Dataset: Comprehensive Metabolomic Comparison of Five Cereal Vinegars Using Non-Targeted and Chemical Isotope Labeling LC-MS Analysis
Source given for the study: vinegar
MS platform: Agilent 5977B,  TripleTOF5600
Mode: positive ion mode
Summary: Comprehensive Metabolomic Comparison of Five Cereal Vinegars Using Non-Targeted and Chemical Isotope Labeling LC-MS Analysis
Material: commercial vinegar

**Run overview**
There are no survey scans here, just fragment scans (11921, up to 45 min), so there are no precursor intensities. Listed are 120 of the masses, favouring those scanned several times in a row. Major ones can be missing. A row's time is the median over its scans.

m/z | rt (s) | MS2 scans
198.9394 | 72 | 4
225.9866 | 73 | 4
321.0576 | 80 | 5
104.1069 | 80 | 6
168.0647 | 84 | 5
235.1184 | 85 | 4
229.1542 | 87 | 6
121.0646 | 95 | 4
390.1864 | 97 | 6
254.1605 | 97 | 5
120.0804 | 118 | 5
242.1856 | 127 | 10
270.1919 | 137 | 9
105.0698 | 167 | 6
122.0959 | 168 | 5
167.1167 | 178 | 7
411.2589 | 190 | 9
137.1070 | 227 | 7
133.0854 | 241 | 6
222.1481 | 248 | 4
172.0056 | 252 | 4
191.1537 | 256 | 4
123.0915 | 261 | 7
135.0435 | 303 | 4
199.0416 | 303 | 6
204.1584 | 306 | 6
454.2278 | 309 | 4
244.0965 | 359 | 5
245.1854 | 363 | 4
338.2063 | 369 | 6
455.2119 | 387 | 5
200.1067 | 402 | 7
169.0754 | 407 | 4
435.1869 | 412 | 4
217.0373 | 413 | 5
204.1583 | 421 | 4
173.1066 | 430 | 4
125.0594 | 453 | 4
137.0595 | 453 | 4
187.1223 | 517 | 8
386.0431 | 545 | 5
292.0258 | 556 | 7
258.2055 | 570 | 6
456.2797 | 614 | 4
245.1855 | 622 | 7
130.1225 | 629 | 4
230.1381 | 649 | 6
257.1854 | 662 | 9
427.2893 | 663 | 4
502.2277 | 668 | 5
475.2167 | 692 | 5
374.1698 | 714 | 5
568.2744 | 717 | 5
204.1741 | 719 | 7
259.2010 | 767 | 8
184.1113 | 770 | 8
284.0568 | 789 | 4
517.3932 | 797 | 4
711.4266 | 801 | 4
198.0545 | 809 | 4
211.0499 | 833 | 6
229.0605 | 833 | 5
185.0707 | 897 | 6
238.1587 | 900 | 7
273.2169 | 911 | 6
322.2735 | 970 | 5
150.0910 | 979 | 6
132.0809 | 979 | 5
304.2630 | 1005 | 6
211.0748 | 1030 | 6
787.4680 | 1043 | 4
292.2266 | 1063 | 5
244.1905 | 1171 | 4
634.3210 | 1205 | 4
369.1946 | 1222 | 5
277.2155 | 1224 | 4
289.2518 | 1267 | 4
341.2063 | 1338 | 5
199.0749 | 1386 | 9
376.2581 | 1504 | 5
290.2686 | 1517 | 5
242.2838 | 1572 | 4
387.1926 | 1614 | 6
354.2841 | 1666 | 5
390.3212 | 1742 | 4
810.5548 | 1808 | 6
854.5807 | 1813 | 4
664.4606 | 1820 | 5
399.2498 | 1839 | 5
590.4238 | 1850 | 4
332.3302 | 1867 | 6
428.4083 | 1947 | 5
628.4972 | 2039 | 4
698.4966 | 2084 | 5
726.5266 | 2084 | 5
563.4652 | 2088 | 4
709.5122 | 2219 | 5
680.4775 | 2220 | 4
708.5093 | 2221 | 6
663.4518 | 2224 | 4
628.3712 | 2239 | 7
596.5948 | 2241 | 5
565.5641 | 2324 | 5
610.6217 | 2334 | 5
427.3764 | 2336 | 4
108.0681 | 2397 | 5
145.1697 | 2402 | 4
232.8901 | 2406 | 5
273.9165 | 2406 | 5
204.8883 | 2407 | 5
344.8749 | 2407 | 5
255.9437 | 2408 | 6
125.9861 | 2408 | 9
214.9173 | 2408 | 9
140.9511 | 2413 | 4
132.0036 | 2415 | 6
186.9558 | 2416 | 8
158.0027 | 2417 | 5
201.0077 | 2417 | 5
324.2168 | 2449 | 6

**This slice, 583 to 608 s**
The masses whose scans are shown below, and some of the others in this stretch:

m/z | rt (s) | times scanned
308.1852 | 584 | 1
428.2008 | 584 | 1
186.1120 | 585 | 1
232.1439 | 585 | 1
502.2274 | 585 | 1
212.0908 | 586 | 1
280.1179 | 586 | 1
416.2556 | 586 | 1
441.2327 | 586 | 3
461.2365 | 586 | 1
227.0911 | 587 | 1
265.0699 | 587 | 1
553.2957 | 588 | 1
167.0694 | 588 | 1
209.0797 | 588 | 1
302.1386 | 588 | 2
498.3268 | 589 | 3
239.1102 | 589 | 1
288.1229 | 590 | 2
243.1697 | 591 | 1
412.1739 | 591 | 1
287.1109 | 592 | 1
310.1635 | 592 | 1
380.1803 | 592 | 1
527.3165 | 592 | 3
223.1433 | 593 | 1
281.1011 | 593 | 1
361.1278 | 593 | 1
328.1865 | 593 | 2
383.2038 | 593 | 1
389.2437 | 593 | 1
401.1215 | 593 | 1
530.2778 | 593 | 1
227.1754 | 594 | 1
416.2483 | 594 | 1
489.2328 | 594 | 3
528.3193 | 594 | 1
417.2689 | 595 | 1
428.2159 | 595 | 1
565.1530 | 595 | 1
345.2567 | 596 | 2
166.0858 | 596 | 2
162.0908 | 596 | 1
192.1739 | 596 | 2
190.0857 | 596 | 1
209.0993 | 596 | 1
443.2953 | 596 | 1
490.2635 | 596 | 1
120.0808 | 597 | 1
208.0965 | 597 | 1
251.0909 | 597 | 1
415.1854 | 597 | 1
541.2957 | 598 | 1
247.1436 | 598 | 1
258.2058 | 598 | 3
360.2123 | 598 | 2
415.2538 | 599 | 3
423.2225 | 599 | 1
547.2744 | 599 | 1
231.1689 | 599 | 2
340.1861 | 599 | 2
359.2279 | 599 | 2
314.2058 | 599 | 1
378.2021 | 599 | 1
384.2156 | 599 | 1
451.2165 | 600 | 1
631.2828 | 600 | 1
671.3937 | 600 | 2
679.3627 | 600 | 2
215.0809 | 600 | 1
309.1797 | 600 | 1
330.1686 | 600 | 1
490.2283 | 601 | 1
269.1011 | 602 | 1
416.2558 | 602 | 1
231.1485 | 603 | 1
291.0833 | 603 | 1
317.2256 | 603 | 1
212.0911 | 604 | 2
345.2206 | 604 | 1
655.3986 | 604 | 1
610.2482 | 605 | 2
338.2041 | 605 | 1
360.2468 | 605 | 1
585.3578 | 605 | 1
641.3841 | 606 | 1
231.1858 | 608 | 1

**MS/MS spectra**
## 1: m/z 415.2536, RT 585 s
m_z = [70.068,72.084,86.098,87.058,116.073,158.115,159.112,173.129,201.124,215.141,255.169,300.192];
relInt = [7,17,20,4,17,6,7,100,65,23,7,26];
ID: Ion C19H35N4O6+, likely [M+H]+ of C19H34N4O6; structure open. (p = 0.99).
Fragment ions:
  300.192 C14H26N3O4+
  255.169 C13H23N2O3+
  215.141 C13H17N3+•
  201.124 C9H17N2O3+
  173.129 C8H17N2O2+
  159.112 C7H15N2O2+
  86.098 C5H12N+

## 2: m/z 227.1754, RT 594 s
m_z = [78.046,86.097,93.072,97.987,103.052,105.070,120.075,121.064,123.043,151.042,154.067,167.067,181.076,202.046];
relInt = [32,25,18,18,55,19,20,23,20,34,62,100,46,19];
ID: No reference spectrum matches. No confident formula. Low-mass fragments fit 105.070 C8H9+, 86.097 C5H12N+.

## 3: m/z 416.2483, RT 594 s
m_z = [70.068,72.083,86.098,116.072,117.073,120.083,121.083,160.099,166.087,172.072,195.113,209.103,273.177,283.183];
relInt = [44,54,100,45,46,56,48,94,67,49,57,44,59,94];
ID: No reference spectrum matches. No confident formula. Low-mass fragments fit 166.087 C9H12NO2+, 86.098 C5H12N+.

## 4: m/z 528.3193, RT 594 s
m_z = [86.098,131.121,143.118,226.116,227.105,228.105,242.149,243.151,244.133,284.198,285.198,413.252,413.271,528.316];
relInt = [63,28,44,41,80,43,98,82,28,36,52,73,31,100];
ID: Ion C24H43N6O7+, likely [M+H]+ of C24H42N6O7; structure open. What was isolated is the M+1 isotope of that ion. (p = 0.86)

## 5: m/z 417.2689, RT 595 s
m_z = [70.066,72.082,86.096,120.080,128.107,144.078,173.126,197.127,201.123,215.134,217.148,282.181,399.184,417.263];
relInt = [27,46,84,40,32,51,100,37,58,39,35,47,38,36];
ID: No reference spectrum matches. No confident formula. Low-mass fragments fit 120.080 C8H10N+, 86.096 C5H12N+.

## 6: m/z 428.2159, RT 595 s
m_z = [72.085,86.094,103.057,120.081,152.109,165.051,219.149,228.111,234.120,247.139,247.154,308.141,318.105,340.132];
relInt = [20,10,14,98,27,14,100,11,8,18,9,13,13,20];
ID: Ion C23H30N3O5+, likely [M+H]+ of C23H29N3O5; structure open. (p = 0.85).
Structure candidates for C23H29N3O5 [M+H]+, most likely first:
  29% Phe-Val-Tyr, CC(C)C(NC(=O)C(N)Cc1ccccc1)C(=O)NC(Cc1ccc(O)cc1)C(=O)O
  13% Val-Phe-Tyr, CC(C)C(N)C(=O)NC(Cc1ccccc1)C(=O)NC(Cc1ccc(O)cc1)C(=O)O
  4% Phe-Tyr-Val, CC(C)C(NC(=O)C(Cc1ccc(O)cc1)NC(=O)C(N)Cc1ccccc1)C(=O)O
  54% none of these
Fragment ions:
  247.154 C12H23O5+
  228.111 C10H16N2O4+•
  219.149 C13H19N2O+
  165.051 C4H9N2O5+
  120.081 C8H10N+

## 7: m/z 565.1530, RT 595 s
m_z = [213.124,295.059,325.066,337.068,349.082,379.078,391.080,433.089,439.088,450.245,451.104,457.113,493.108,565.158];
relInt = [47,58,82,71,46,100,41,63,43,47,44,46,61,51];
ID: The ion is C26H29O14+. A better scan would help confirm this.

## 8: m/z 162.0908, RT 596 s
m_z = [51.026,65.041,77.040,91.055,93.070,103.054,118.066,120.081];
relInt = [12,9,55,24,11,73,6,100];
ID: Ion C10H12NO+, likely [M+H]+ of C10H11NO; structure open. (p = 0.88).
Fragment ions:
  120.081 C8H10N+ loss of C2H2O
  118.066 C8H8N+ loss of C2H4O
  103.054 C8H7+ loss of C2H5NO
  93.070 C7H9+ loss of C3H3NO
  91.055 C7H7+ loss of C3H5NO

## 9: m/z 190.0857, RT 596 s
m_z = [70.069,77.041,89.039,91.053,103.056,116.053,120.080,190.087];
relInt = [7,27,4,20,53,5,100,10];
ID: Ion C11H12NO2+, likely [M+H]+ of C11H11NO2; structure open. A better scan would help confirm this. (p = 0.89).
Fragment ions:
  190.087 precursor
  120.080 C8H10N+ loss of C3H2O2
  89.039 C7H5+

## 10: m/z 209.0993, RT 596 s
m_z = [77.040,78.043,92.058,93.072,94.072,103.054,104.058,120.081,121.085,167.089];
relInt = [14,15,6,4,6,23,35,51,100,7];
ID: The ion is C11H14NO3+. What was isolated is the M+1 isotope of that ion.

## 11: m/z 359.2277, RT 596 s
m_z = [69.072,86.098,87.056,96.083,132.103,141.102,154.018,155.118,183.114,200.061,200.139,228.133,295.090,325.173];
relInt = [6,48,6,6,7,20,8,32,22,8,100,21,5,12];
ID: Tentatively Asn-Leu-Ile, CCC(C)C(NC(=O)C(CC(C)C)NC(=O)C(N)CC(N)=O)C(=O)O or a related isomer (C16H30N4O5, [M+H]+). (p = 0.52). Class: Polypeptides.
Fragment ions:
  228.133 C10H18N3O3+
  200.139 C9H18N3O2+
  183.114 C9H15N2O2+
  155.118 C8H15N2O+
  141.102 C7H13N2O+
  87.056 C3H7N2O+

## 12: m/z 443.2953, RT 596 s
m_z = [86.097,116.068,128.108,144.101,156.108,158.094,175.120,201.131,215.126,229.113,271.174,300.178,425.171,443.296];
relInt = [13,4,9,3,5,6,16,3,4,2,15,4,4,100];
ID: Ion C20H39N6O5+, likely [M+H]+ of C20H38N6O5; structure open. (p = 0.92). Class: Polypeptides.
Structure candidates for C20H38N6O5 [M+H]+, most likely first:
  19% Leupeptin acid, CC(=O)NC(CC(C)C)C(=O)NC(CC(C)C)C(=O)NC(CCCN=C(N)N)C(=O)O
  7% CCC(C)C(NC(C)=O)C(=O)NC(CC(C)C)C(=O)NC(CCCN=C(N)N)C(=O)O (in silico)
  74% none of these
Fragment ions:
  443.296 precursor
  300.178 C13H24N4O4+•
  271.174 C7H23N6O5+
  215.126 C7H15N6O2+
  175.120 C6H15N4O2+
  144.101 C7H14NO2+
  128.108 C7H14NO+
  86.097 C5H12N+

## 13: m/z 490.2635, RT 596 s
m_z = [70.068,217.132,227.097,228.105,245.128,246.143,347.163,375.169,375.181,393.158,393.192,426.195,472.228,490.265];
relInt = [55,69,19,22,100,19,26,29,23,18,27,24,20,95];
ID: Tentative composition C24H36N5O6+. (p = 0.57).
Fragment ions:
  490.265 precursor
  393.192 C22H25N4O3+

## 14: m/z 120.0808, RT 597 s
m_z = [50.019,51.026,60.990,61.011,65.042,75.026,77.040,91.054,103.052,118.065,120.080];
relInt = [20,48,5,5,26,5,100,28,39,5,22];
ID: The ion is C8H10N+. May be an in-source fragment.

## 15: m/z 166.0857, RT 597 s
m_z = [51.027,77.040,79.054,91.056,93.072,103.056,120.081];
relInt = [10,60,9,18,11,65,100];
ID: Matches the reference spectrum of Phenylalanine. Formula C9H11NO2, ion [M+H]+, structure NC(Cc1ccccc1)C(=O)O. Belongs to Organic acids and derivatives > Carboxylic acids and derivatives.
Fragment ions:
  120.081 C8H10N+ phenylalanine immonium
  79.054 C6H7+ (piece *c1ccccc1)

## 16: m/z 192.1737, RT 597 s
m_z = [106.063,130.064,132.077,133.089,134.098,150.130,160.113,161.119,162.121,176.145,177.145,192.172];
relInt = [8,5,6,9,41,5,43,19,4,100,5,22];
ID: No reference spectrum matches. No confident formula.

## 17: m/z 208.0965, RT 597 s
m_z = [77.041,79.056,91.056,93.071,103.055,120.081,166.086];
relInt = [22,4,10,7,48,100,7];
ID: Putatively N-acetylphenylalanine (C11H13NO3, [M+H]+): O=C(O)C(Cc1ccccc1)NC(C)=O. Compound class: Organic acids and derivatives / Carboxylic acids and derivatives.
Fragment ions:
  120.081 C8H10N+ phenylalanine immonium
  103.055 C8H7+

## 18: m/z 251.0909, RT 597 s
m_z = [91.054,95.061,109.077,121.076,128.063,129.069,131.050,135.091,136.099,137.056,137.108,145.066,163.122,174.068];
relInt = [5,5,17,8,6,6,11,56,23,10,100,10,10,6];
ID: The ion is C13H15O5+. This ion alone may not settle the call.

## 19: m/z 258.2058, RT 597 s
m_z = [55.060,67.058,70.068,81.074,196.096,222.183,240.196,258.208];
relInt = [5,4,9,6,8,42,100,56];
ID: Ion C14H28NO3+, likely [M+H]+ of C14H27NO3; structure open. A better scan would help confirm this. (p = 0.84).
Fragment ions:
  258.208 precursor
  240.196 C14H26NO2+ loss of H2O

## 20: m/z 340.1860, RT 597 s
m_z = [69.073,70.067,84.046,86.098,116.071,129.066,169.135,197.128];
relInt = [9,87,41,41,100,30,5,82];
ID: Ion C16H26N3O5+, likely [M+H]+ of C16H25N3O5; structure open. (p = 0.92).
Structure candidates for C16H25N3O5 [M+H]+, most likely first:
  51% CCC(C)C(NC(=O)C1CCC(=O)N1)C(=O)N1CCCC1C(=O)O
  11% CC(C)CC(NC(=O)C1CCC(=O)N1)C(=O)N1CCCC1C(=O)O
  38% none of these
Fragment ions:
  197.128 C10H17N2O2+
  169.135 C9H17N2O+
  129.066 C5H9N2O2+
  116.071 C5H10NO2+

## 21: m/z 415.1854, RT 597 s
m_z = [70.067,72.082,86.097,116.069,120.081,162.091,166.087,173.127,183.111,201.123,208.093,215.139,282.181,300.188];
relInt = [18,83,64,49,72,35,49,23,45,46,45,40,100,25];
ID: The ion is C22H27N2O6+. This ion alone may not settle the call. (p = 0.90).
Fragment ions:
  215.139 C10H19N2O3+
  201.123 C9H17N2O3+
  166.087 C9H12NO2+
  162.091 C10H12NO+
  120.081 C8H10N+
  86.097 C5H12N+

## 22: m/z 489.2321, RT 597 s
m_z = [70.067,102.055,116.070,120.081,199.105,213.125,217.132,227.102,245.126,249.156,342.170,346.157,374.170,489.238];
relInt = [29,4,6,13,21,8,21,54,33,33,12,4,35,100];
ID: Ion C24H33N4O7+, likely [M+H]+ of C24H32N4O7; structure open. (p = 0.92).
Fragment ions:
  489.238 precursor
  374.170 C19H24N3O5+
  342.170 C20H24NO4+
  249.156 C9H21N4O4+
  227.102 C10H15N2O4+
  213.125 C10H17N2O3+
  120.081 C8H10N+
  116.070 C5H10NO2+
  102.055 C4H8NO2+

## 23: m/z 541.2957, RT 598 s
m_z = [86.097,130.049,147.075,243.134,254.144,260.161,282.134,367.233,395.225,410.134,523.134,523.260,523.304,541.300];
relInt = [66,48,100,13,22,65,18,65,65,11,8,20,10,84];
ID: The ion is C24H41N6O8+. (p = 0.98). Class: Polypeptides.
Fragment ions:
  541.300 precursor
  395.225 C14H31N6O7+
  260.161 C11H22N3O4+
  86.097 C5H12N+

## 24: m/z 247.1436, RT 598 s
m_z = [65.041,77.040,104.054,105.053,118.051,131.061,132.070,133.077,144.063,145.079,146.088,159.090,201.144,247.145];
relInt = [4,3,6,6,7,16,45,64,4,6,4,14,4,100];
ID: The ion is C14H19N2O2+. (p = 0.91).
Fragment ions:
  247.145 precursor
  133.077 C8H9N2+
  131.061 C8H7N2+
  77.040 C6H5+

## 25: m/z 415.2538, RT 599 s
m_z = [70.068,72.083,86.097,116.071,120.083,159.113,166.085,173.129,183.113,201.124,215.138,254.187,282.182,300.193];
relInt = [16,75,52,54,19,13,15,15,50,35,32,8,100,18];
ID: Ion C19H35N4O6+, likely [M+H]+ of C19H34N4O6; structure open. (p = 0.97). Class: Polypeptides.
Structure candidates for C19H34N4O6 [M+H]+, most likely first:
  16% CCC(C)C(N)C(=O)NC(CO)C(=O)NC(C(=O)N1CCCC1C(=O)O)C(C)C (in silico)
  84% none of these
Fragment ions:
  282.182 C14H24N3O3+
  254.187 C13H24N3O2+
  215.138 C10H19N2O3+
  201.124 C9H17N2O3+
  183.113 C9H15N2O2+
  173.129 C8H17N2O2+
  159.113 C7H15N2O2+
  116.071 C5H10NO2+
  86.097 C5H12N+

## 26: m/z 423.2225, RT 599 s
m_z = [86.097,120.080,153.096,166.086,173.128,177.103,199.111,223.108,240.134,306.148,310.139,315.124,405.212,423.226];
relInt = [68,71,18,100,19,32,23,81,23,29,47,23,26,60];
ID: The ion is C20H31N4O6+. (p = 0.98).
Fragment ions:
  423.226 precursor
  405.212 C20H29N4O5+ loss of H2O
  315.124 C18H19O5+
  310.139 C14H20N3O5+
  240.134 C11H18N3O3+
  223.108 C11H15N2O3+
  199.111 C14H15O+
  177.103 C10H13N2O+
  173.128 C8H17N2O2+
  166.086 C9H12NO2+
  120.080 C8H10N+
  86.097 C5H12N+

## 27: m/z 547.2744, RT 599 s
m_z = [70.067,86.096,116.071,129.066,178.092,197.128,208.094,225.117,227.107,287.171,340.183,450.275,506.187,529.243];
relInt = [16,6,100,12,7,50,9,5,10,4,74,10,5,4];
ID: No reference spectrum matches. No confident formula. Low-mass fragments fit 129.066 C5H9N2O2+, 116.071 C5H10NO2+, 86.096 C5H12N+.

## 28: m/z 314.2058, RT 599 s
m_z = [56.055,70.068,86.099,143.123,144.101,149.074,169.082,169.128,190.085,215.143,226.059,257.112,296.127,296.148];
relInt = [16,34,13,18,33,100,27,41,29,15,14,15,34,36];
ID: The ion is C15H28N3O4+. A better scan would help confirm this. Much of the strong signal is not assigned to this ion.

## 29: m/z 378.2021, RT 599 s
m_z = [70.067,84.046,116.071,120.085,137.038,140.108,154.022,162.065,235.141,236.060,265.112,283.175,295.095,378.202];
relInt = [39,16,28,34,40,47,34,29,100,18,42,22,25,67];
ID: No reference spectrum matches. No confident formula. Low-mass fragments fit 116.071 C5H10NO2+.

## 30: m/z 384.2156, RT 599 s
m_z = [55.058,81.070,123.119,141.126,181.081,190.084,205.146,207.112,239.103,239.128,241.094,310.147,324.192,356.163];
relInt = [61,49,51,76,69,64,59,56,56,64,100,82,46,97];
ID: Tentative composition C23H30NO4+.

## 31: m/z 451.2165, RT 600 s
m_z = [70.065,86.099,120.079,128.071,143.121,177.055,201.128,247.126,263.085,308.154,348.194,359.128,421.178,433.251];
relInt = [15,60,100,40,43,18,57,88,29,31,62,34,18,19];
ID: Tentative composition C21H31N4O7+. This ion alone may not settle the call. (p = 0.55).
Fragment ions:
  308.154 C19H20N2O2+•
  201.128 C14H17O+
  177.055 C10H9O3+
  128.071 C6H10NO2+
  70.065 C4H8N+

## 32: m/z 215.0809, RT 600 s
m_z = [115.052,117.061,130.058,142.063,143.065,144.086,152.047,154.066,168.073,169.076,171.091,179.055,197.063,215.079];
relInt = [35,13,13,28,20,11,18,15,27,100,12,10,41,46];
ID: Tentative composition C12H11N2O2+. This spectrum alone may not be enough to confirm it. Much of the strong signal is not assigned to this ion.

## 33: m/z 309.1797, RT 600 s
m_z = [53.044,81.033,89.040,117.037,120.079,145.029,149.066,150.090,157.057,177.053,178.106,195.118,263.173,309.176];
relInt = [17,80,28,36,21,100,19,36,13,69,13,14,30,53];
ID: Tentative composition C16H25N2O4+. (p = 0.64).
Fragment ions:
  195.118 C15H15+
  177.053 C10H9O3+
  145.029 C9H5O2+
  89.040 C7H5+
  81.033 C5H5O+

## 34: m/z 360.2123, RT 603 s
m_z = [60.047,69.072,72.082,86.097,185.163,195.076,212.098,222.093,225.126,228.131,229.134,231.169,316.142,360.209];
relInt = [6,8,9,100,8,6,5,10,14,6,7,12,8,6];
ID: Ion C16H30N3O6+, likely [M+H]+ of C16H29N3O6; structure open. (p = 0.73).
Structure candidates for C16H29N3O6 [M+H]+, most likely first:
  13% Leu-Asp-Ile, CCC(C)C(NC(=O)C(CC(=O)O)NC(=O)C(N)CC(C)C)C(=O)O
  11% Leu-Asp-Leu, CC(C)CC(N)C(=O)NC(CC(=O)O)C(=O)NC(CC(C)C)C(=O)O
  9% Ile-Asp-Ile, CCC(C)C(N)C(=O)NC(CC(=O)O)C(=O)NC(C(=O)O)C(C)CC
  5% Ile-Ile-Asp, CCC(C)C(N)C(=O)NC(C(=O)NC(CC(=O)O)C(=O)O)C(C)CC
  5% Ile-Asp-Leu, CCC(C)C(N)C(=O)NC(CC(=O)O)C(=O)NC(CC(C)C)C(=O)O
  57% none of these
Fragment ions:
  360.209 precursor
  229.134 C14H17N2O+
  225.126 C14H15N3+•
  195.076 C9H11N2O3+
  86.097 C5H12N+

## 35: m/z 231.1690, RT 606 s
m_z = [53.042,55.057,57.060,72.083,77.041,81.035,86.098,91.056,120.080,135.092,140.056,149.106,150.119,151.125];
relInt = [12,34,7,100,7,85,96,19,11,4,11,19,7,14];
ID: Ion C11H23N2O3+, likely [M+H]+ of C11H22N2O3; structure open. Much of the strong signal is not assigned to this ion.

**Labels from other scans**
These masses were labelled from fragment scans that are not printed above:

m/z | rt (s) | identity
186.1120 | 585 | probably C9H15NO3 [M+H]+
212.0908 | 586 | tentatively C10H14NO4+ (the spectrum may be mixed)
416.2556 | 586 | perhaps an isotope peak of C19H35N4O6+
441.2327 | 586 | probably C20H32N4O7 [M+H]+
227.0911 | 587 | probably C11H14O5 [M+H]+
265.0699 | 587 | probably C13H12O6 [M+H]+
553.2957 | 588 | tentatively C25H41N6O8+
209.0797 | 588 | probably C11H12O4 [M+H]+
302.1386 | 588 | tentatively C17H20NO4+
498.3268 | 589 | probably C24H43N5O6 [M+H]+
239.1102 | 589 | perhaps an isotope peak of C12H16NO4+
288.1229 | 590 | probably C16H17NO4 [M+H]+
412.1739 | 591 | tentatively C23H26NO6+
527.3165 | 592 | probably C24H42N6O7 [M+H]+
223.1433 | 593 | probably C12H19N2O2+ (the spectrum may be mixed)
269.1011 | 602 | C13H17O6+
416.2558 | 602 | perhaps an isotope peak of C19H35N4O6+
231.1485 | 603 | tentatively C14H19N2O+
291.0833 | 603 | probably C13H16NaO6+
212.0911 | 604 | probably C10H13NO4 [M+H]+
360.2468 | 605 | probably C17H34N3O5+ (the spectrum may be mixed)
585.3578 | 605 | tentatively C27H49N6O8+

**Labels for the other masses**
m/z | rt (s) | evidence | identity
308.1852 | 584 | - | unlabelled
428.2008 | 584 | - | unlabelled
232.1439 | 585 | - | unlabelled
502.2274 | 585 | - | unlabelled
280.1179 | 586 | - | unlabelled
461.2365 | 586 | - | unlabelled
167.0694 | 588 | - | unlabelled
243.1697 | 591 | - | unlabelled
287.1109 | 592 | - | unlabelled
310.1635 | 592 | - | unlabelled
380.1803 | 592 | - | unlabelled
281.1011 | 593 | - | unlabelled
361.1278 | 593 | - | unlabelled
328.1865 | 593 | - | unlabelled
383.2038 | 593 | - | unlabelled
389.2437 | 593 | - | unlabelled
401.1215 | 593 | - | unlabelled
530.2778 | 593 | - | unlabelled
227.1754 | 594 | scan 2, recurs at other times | unlabelled (perhaps background, or a peak's tail)
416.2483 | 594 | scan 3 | unlabelled
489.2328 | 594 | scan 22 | probably C24H32N4O7 [M+H]+
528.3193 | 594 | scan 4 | perhaps an isotope peak of C24H43N6O7+
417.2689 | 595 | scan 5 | unlabelled
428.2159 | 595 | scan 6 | probably C23H29N3O5 [M+H]+
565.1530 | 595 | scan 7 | probably C26H29O14+
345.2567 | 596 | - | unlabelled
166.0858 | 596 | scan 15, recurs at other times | putatively Phenylalanine, C9H11NO2 [M+H]+ (perhaps background, or a peak's tail)
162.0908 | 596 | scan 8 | probably C10H11NO [M+H]+
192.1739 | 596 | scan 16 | unlabelled
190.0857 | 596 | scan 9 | probably C11H11NO2 [M+H]+
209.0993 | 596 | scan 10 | perhaps an isotope peak of C11H14NO3+
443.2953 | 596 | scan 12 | probably C20H38N6O5 [M+H]+
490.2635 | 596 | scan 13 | tentatively C24H36N5O6+
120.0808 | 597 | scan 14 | probably C8H10N+
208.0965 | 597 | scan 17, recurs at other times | putatively N-acetylphenylalanine, C11H13NO3 [M+H]+ (perhaps background, or a peak's tail)
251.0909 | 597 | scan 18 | probably C13H15O5+
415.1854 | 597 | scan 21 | probably C22H27N2O6+
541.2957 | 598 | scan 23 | C24H41N6O8+
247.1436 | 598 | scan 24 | C14H19N2O2+
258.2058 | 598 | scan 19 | probably C14H27NO3 [M+H]+
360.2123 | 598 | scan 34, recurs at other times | probably C16H29N3O6 [M+H]+ (perhaps background, or a peak's tail)
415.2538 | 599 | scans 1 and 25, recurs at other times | probably C19H34N4O6 [M+H]+ (perhaps background, or a peak's tail)
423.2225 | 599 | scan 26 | C20H31N4O6+
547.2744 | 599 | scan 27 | unlabelled
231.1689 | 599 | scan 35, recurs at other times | probably C11H22N2O3 [M+H]+ (the spectrum may be mixed) (perhaps background, or a peak's tail)
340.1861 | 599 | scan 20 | probably C16H25N3O5 [M+H]+
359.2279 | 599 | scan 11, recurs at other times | tentatively Asn-Leu-Ile or an isomer, C16H30N4O5 [M+H]+ (perhaps background, or a peak's tail)
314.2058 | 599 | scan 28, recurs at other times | probably C15H28N3O4+ (the spectrum may be mixed) (perhaps background, or a peak's tail)
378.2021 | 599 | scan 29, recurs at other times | unlabelled (perhaps background, or a peak's tail)
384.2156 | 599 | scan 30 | tentatively C23H30NO4+
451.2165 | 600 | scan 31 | tentatively C21H31N4O7+
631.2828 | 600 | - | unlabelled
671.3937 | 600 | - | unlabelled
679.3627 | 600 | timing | probably [2M+H]+ of the molecule that gives 340.1861 (C16H25N3O5)
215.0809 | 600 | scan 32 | tentatively C12H11N2O2+ (the spectrum may be mixed)
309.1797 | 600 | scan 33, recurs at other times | tentatively C16H25N2O4+ (perhaps background, or a peak's tail)
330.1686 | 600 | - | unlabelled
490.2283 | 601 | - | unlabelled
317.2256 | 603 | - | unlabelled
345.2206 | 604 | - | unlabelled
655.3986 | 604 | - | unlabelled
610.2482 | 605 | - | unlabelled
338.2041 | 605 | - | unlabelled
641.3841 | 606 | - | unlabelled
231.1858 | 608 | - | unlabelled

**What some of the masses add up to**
- At 599 s, 2 masses probably come from one molecule, C16H25N3O5: 340.1861 [M+H]+ and 679.3627 [2M+H]+.